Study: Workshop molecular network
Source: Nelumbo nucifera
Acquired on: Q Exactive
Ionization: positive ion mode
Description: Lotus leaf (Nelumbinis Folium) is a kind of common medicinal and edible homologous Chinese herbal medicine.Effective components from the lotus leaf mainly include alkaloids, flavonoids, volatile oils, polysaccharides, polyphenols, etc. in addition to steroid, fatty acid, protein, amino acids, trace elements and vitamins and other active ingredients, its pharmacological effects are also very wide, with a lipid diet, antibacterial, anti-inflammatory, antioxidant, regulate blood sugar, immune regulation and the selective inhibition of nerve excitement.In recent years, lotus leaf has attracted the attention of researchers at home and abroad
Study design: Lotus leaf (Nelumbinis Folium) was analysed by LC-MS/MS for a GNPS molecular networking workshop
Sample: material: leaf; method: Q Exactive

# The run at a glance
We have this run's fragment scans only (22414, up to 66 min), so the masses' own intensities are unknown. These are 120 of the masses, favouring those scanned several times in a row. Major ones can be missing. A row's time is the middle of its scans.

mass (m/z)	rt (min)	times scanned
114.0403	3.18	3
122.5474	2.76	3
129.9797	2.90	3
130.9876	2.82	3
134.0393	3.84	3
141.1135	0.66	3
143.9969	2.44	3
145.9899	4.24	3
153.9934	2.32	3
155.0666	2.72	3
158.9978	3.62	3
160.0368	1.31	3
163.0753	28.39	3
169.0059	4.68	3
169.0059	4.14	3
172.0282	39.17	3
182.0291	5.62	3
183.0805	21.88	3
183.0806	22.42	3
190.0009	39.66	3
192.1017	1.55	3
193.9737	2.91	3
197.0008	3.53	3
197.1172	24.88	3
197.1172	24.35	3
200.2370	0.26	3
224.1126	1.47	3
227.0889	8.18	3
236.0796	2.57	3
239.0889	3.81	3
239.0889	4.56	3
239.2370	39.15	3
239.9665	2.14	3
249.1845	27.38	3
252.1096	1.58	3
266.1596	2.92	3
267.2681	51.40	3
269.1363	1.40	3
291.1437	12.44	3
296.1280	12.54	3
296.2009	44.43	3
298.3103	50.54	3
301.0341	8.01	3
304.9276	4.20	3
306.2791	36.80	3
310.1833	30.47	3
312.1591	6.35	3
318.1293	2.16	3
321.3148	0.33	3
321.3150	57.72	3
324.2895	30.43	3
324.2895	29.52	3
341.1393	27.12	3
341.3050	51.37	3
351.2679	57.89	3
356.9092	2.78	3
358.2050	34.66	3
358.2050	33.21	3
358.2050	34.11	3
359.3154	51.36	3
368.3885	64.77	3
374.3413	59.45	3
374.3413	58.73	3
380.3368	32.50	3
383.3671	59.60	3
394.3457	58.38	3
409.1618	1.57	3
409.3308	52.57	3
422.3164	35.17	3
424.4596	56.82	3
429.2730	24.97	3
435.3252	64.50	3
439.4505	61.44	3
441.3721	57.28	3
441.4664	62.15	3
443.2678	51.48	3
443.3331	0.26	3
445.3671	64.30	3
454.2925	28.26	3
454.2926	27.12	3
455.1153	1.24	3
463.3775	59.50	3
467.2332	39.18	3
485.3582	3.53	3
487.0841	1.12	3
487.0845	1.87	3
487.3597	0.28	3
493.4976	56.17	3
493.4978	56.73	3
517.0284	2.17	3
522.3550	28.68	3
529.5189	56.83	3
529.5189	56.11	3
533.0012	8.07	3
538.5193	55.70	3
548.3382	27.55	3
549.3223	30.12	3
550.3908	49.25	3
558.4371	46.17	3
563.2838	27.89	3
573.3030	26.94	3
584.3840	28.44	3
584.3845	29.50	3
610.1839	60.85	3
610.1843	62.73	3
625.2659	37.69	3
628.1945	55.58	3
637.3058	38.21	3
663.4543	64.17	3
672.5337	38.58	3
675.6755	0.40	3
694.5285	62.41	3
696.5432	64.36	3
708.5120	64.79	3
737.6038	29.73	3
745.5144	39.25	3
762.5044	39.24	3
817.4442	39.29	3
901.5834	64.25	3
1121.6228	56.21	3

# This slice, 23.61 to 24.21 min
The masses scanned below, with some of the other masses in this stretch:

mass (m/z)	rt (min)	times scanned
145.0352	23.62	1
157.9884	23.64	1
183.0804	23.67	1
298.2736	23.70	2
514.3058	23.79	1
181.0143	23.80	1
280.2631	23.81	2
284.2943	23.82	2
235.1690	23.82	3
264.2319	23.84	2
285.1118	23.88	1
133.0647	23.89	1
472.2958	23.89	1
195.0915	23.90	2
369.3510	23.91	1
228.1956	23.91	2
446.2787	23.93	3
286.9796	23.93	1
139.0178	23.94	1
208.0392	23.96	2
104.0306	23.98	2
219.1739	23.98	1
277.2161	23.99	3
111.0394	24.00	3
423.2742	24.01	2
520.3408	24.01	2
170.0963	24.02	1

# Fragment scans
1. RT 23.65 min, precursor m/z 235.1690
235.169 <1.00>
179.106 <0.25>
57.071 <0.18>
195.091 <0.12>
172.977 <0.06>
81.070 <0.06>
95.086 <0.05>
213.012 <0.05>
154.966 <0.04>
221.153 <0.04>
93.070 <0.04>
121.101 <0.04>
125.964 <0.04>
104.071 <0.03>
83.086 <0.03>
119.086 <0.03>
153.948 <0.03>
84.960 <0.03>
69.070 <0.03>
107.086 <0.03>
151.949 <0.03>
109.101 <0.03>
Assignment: The ion is C15H23O2+. Estimated probability 1.00.
Possible structures for C15H22O2 [M+H]+ (probability):
  3,5-Ditert-butyl-4-hydroxybenzaldehyde, CC(C)(C)c1cc(C=O)cc(C(C)(C)C)c1O (7%)
  Sclerosporin, CC1=CC2C(CC1)C(C(=O)O)=CCC2C(C)C (3%)
  none of these (90%)
Fragment ions:
  57.071 = C4H9+
  69.070 = C5H9+
  81.070 = C6H9+
  83.086 = C6H11+
  93.070 = C7H9+
  95.086 = C7H11+
  107.086 = C8H11+
  109.101 = C8H13+
  119.086 = C9H11+
  121.101 = C9H13+
  179.106 = C11H15O2+ loss of C4H8
  221.153 = C14H21O2+ loss of CH2
  235.169 = C15H23O2+ (precursor)

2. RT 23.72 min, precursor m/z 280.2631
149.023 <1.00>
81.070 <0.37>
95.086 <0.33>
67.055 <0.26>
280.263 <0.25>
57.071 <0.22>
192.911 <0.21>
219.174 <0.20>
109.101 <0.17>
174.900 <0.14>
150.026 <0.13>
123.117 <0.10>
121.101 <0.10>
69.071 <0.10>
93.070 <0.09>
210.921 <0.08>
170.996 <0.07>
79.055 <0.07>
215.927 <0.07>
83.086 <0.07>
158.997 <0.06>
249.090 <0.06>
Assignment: The ion is C18H34NO+.

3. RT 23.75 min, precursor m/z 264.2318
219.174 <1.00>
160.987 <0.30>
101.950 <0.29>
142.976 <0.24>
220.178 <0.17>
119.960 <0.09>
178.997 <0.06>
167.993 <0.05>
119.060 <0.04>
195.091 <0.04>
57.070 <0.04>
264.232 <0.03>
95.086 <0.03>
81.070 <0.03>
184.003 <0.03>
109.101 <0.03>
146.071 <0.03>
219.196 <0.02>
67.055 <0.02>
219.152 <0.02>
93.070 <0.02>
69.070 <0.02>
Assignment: The ion is C17H30NO+. Some main peaks are unassigned, so the spectrum may be mixed.

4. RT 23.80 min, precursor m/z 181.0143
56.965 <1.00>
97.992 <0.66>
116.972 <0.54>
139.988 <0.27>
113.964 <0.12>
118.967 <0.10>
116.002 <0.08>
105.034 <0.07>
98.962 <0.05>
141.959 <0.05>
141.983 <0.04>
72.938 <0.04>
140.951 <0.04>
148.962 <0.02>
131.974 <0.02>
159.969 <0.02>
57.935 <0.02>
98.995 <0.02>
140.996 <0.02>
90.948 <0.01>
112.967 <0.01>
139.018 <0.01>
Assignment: Likely inorganic or metal-containing ion. Estimated probability 0.80.

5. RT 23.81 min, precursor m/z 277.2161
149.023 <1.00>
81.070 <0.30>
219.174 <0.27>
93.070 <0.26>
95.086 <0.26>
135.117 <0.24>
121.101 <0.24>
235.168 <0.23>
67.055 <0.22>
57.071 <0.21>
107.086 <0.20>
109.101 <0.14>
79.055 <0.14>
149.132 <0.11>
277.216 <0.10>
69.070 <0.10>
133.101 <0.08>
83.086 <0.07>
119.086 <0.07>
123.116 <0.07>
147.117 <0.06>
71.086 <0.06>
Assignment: The ion is C18H29O2+. Estimated probability 0.99.
Fragment ions:
  57.071 = C4H9+
  67.055 = C5H7+
  69.070 = C5H9+
  71.086 = C5H11+
  79.055 = C6H7+
  81.070 = C6H9+
  83.086 = C6H11+
  93.070 = C7H9+
  95.086 = C7H11+
  107.086 = C8H11+
  109.101 = C8H13+
  119.086 = C9H11+
  121.101 = C9H13+
  123.116 = C9H15+
  133.101 = C10H13+
  135.117 = C10H15+
  147.117 = C11H15+
  149.132 = C11H17+
  219.174 = C15H23O+ loss of C3H6O
  277.216 = C18H29O2+ (precursor)

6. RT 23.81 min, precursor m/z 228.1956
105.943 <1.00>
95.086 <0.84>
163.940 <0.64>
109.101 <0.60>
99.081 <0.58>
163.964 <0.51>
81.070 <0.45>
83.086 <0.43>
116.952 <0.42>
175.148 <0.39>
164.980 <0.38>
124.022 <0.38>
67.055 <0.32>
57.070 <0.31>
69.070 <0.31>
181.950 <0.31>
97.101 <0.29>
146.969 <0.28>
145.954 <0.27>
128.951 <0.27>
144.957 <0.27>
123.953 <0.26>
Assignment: The ion is C13H26NO2+.

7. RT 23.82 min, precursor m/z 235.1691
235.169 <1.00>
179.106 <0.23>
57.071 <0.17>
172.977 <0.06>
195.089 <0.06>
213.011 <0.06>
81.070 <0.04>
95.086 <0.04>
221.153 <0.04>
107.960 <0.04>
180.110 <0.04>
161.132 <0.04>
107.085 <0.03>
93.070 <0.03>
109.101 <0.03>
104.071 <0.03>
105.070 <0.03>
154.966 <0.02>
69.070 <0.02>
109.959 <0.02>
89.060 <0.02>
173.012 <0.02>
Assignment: The ion is C15H23O2+. Estimated probability 1.00.
Fragment ions:
  57.071 = C4H9+
  69.070 = C5H9+
  81.070 = C6H9+
  93.070 = C7H9+
  95.086 = C7H11+
  105.070 = C8H9+
  107.085 = C8H11+
  109.101 = C8H13+
  161.132 = C12H17+ loss of C3H6O2
  179.106 = C11H15O2+ loss of C4H8
  235.169 = C15H23O2+ (precursor)

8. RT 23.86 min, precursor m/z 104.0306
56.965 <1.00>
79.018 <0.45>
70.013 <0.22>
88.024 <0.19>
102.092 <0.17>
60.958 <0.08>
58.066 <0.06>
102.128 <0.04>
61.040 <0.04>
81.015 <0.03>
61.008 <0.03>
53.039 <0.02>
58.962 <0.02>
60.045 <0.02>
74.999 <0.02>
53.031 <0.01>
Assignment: No confident match or formula.

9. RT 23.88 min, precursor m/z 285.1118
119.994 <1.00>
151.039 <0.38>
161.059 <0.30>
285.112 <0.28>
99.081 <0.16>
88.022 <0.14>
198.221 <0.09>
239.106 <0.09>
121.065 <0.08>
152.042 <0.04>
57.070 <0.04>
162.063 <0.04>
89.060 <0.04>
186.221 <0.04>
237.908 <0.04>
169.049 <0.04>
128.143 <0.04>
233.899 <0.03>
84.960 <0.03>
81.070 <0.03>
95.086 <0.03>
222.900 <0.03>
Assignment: Ion C17H17O4+, likely [M+H]+ of C17H16O4; structure open.

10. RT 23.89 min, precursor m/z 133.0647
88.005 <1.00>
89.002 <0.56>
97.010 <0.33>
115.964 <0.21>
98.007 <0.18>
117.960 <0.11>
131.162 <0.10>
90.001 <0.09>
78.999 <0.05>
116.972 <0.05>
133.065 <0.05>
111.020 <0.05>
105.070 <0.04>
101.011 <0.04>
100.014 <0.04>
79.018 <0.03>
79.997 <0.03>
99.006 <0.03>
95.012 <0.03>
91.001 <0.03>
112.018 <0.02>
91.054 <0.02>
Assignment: Ion formula probably C9H9O+. This spectrum alone may not be enough to confirm it. Some main peaks are unassigned, so the spectrum may be mixed.

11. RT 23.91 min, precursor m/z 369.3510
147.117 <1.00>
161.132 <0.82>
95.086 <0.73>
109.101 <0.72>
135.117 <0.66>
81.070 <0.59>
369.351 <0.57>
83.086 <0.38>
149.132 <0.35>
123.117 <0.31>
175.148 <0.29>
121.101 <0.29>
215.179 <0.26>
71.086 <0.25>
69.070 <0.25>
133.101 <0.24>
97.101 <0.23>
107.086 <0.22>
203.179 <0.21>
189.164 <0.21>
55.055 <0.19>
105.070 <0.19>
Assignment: The ion is C27H45+. Estimated probability 1.00. Likely class: Steroids and steroid derivatives.
Possible structures (probability):
  Cholestan-3-One, CC(C)CCCC(C)C1CCC2C3CCC4CC(=O)CCC4(C)C3CCC12C as [M+H-H2O]+ (18%)
  5-beta-cholestan-3-beta,6-beta-diol, CC(C)CCCC(C)C1CCC2C3CC(O)C4CC(O)CCC4(C)C3CCC12C as [M+H-2H2O]+ (7%)
  5beta-cholestane-3alpha,7alpha-diol, CC(C)CCCC(C)C1CCC2C3C(O)CC4CC(O)CCC4(C)C3CCC12C as [M+H-2H2O]+ (6%)
  5alpha-Hydroxycholesterol, CC(C)CCCC(C)C1CCC2C3CCC4(O)CC(O)CCC4(C)C3CCC12C as [M+H-2H2O]+ (6%)
  CC(C)CCCC(C)C1CCC2C3CCC4CC(O)CC(O)C4(C)C3CCC12C as [M+H-2H2O]+ (5%)
  none of these (58%)
Fragment ions:
  55.055 = C4H7+
  69.070 = C5H9+
  71.086 = C5H11+
  81.070 = C6H9+
  83.086 = C6H11+
  95.086 = C7H11+
  97.101 = C7H13+
  105.070 = C8H9+
  107.086 = C8H11+
  109.101 = C8H13+
  121.101 = C9H13+
  123.117 = C9H15+
  133.101 = C10H13+
  135.117 = C10H15+
  147.117 = C11H15+
  149.132 = C11H17+
  161.132 = C12H17+
  175.148 = C13H19+
  189.164 = C14H21+
  215.179 = C16H23+
  369.351 = C27H45+ (precursor)

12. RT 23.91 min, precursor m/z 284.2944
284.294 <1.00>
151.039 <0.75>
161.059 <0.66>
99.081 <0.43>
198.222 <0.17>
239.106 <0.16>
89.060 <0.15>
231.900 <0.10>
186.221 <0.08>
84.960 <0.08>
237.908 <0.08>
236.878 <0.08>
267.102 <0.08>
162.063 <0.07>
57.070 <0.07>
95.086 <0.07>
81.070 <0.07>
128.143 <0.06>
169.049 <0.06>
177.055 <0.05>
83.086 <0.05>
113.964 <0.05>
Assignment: Ion C18H38NO+, likely [M+H]+ of C18H37NO; structure open. Some main peaks are unassigned, so the spectrum may be mixed.

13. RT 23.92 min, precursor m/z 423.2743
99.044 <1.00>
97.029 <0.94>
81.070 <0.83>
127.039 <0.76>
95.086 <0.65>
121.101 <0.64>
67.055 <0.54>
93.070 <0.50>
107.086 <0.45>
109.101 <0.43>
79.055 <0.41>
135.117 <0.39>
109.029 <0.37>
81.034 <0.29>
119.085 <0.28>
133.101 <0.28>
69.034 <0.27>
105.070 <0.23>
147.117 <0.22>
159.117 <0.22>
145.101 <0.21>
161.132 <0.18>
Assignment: The ion is C24H39O6+. Estimated probability 0.98.
Fragment ions:
  67.055 = C5H7+
  69.034 = C4H5O+
  79.055 = C6H7+
  81.034 = C5H5O+
  81.070 = C6H9+
  93.070 = C7H9+
  95.086 = C7H11+
  97.029 = C5H5O2+
  99.044 = C5H7O2+
  105.070 = C8H9+
  107.086 = C8H11+
  109.029 = C6H5O2+
  109.101 = C8H13+
  119.085 = C9H11+
  121.101 = C9H13+
  127.039 = C6H7O3+
  133.101 = C10H13+
  135.117 = C10H15+
  145.101 = C11H13+
  147.117 = C11H15+
  159.117 = C12H15+
  161.132 = C12H17+

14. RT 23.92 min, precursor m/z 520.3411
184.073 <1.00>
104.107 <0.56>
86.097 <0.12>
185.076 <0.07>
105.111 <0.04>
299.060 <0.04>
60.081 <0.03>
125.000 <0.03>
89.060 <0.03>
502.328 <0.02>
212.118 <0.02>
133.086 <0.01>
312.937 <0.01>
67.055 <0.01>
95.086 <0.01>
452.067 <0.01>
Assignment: LPC 18:2, C26H50NO7P, [M+H]+; lysophosphatidylcholine by its class-specific fragments.
Fragment ions:
  86.097 = C5H12N+
  104.107 = C5H14NO+
  184.073 = C5H15NO4P+

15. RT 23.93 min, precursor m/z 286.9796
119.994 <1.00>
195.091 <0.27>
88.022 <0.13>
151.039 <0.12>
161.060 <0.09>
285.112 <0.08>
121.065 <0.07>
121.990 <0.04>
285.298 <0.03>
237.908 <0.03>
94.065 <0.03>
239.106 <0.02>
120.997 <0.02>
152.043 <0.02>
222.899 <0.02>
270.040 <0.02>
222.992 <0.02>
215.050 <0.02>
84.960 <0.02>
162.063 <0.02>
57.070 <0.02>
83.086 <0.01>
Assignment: Not annotated.

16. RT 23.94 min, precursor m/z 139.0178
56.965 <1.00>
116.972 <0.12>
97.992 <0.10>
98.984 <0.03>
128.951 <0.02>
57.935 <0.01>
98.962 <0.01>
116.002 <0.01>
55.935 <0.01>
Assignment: Likely calcium adduct ion: CaC4H7N2O+. Estimated probability 0.92.

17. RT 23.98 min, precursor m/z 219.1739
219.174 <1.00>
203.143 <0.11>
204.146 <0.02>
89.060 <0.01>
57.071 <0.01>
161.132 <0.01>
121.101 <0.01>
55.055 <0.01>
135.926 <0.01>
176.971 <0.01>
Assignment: Ion C15H23O+, likely [M+H]+ of C15H22O; structure open. Estimated probability 0.91.
Fragment ions:
  55.055 = C4H7+
  57.071 = C4H9+
  121.101 = C9H13+ loss of C6H10O
  161.132 = C12H17+ loss of C3H6O
  203.143 = C14H19O+ loss of CH4
  219.174 = C15H23O+ (precursor)

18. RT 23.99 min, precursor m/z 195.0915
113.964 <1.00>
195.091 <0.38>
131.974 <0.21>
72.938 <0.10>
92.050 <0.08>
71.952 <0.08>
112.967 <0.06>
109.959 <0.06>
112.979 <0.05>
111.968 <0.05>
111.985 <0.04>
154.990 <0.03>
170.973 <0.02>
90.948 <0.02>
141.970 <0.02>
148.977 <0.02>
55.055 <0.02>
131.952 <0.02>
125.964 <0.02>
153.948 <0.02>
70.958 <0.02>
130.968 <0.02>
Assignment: Likely inorganic or metal-containing ion. Estimated probability 0.80.

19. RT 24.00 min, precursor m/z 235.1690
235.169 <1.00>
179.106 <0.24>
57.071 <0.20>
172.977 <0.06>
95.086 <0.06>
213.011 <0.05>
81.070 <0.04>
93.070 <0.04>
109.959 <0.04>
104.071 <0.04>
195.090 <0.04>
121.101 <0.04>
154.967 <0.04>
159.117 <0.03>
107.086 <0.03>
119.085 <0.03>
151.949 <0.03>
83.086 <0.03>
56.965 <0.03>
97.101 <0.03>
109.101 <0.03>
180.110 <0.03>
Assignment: The ion is C15H23O2+. Estimated probability 1.00.
Fragment ions:
  57.071 = C4H9+
  81.070 = C6H9+
  83.086 = C6H11+
  93.070 = C7H9+
  95.086 = C7H11+
  97.101 = C7H13+
  107.086 = C8H11+
  109.101 = C8H13+
  119.085 = C9H11+
  121.101 = C9H13+
  159.117 = C12H15+ loss of C3H8O2
  179.106 = C11H15O2+ loss of C4H8
  235.169 = C15H23O2+ (precursor)

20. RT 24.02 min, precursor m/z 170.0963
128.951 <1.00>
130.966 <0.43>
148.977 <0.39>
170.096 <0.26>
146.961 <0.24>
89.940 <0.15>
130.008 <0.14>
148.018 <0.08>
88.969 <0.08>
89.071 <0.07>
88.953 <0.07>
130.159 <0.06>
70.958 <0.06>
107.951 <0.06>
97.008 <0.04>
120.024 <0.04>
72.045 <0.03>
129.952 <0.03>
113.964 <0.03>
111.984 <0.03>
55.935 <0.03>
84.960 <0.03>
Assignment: Ion formula probably C12H12N+. This spectrum alone may not be enough to confirm it. Some main peaks are unassigned, so the spectrum may be mixed.

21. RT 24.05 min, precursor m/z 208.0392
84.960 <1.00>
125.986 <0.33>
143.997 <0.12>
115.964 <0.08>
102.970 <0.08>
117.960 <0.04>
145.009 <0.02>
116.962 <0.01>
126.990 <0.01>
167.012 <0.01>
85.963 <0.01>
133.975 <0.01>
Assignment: Likely calcium adduct ion: CaC7H10N3O2+. Estimated probability 0.80.

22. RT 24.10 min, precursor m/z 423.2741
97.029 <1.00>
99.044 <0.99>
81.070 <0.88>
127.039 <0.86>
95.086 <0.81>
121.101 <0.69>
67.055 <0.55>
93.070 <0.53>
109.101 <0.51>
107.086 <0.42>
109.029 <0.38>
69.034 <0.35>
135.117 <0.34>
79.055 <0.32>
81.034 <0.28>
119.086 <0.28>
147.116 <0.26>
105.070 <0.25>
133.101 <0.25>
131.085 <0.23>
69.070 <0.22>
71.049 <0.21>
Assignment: The ion is C24H39O6+. Estimated probability 0.98.
Fragment ions:
  67.055 = C5H7+
  69.034 = C4H5O+
  69.070 = C5H9+
  71.049 = C4H7O+
  79.055 = C6H7+
  81.034 = C5H5O+
  81.070 = C6H9+
  93.070 = C7H9+
  95.086 = C7H11+
  97.029 = C5H5O2+
  99.044 = C5H7O2+
  105.070 = C8H9+
  107.086 = C8H11+
  109.029 = C6H5O2+
  109.101 = C8H13+
  119.086 = C9H11+
  121.101 = C9H13+
  127.039 = C6H7O3+
  131.085 = C10H11+
  133.101 = C10H13+
  135.117 = C10H15+
  147.116 = C11H15+

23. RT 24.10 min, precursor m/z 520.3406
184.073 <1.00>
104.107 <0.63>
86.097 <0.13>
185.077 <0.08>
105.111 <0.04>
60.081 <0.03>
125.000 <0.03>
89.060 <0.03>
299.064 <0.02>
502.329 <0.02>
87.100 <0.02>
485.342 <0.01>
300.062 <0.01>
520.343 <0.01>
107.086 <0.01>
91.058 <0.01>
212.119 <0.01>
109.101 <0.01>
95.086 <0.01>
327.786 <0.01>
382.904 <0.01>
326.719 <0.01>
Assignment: Fragments are those of a lysophosphatidylcholine. Mass fits LPC 18:2, C26H50NO7P, as [M+H]+.
Fragment ions:
  86.097 = C5H12N+
  104.107 = C5H14NO+
  184.073 = C5H15NO4P+
  520.343 = C26H51NO7P+ (precursor)

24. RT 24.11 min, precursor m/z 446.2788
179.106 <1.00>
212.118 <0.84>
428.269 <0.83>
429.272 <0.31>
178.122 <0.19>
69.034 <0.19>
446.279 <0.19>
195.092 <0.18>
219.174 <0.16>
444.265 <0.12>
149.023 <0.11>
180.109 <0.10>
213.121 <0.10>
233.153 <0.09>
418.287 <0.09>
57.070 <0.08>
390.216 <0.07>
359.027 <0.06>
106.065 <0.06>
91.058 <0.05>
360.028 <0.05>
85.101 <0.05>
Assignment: Neutral losses: H2O to 428.269. By mass alone: 149.023 C8H5O3+, 106.065 C7H8N+, 69.034 C4H5O+.

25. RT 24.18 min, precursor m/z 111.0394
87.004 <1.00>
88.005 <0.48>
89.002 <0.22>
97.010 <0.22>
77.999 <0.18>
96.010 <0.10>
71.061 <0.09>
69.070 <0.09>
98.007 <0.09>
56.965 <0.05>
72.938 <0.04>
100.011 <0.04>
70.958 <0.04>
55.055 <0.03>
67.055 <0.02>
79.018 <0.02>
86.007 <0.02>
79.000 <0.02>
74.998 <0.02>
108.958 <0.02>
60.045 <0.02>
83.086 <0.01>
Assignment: No confident match or formula.

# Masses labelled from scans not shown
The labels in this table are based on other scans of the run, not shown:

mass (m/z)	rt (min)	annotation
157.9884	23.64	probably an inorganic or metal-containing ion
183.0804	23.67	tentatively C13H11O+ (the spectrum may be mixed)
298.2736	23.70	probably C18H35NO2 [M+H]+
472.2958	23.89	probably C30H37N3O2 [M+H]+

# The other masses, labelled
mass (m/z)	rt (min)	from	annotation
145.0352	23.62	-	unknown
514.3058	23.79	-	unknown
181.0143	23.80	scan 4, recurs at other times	probably an inorganic or metal-containing ion (perhaps background, or a peak's tail)
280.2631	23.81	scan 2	probably C18H34NO+
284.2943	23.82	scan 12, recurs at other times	probably C18H37NO [M+H]+ (the spectrum may be mixed) (perhaps background, or a peak's tail)
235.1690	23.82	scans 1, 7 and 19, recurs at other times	C15H23O2+ (perhaps background, or a peak's tail)
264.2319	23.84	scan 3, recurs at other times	probably C17H30NO+ (the spectrum may be mixed) (perhaps background, or a peak's tail)
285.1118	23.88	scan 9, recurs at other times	probably C17H16O4 [M+H]+ (perhaps background, or a peak's tail)
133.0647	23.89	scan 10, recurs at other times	tentatively C9H9O+ (the spectrum may be mixed) (perhaps background, or a peak's tail)
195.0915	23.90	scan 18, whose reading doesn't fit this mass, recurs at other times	unknown (perhaps background, or a peak's tail)
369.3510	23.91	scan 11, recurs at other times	C27H45+ (perhaps background, or a peak's tail)
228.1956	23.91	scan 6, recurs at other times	probably C13H26NO2+ (perhaps background, or a peak's tail)
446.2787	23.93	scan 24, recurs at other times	unknown (perhaps background, or a peak's tail)
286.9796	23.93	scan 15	unknown
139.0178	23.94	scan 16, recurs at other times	probably a calcium adduct ion (perhaps background, or a peak's tail)
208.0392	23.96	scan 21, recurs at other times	probably a calcium adduct ion (perhaps background, or a peak's tail)
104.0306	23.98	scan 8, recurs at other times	unknown (perhaps background, or a peak's tail)
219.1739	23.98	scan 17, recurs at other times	probably C15H22O [M+H]+ (perhaps background, or a peak's tail)
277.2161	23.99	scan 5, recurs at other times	C18H29O2+ (perhaps background, or a peak's tail)
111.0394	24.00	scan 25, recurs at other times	unknown (perhaps background, or a peak's tail)
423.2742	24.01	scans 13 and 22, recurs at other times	C24H39O6+ (perhaps background, or a peak's tail)
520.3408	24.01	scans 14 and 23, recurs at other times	LPC 18:2, C26H50NO7P [M+H]+ (perhaps background, or a peak's tail)
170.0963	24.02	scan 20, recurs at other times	tentatively C12H12N+ (the spectrum may be mixed) (perhaps background, or a peak's tail)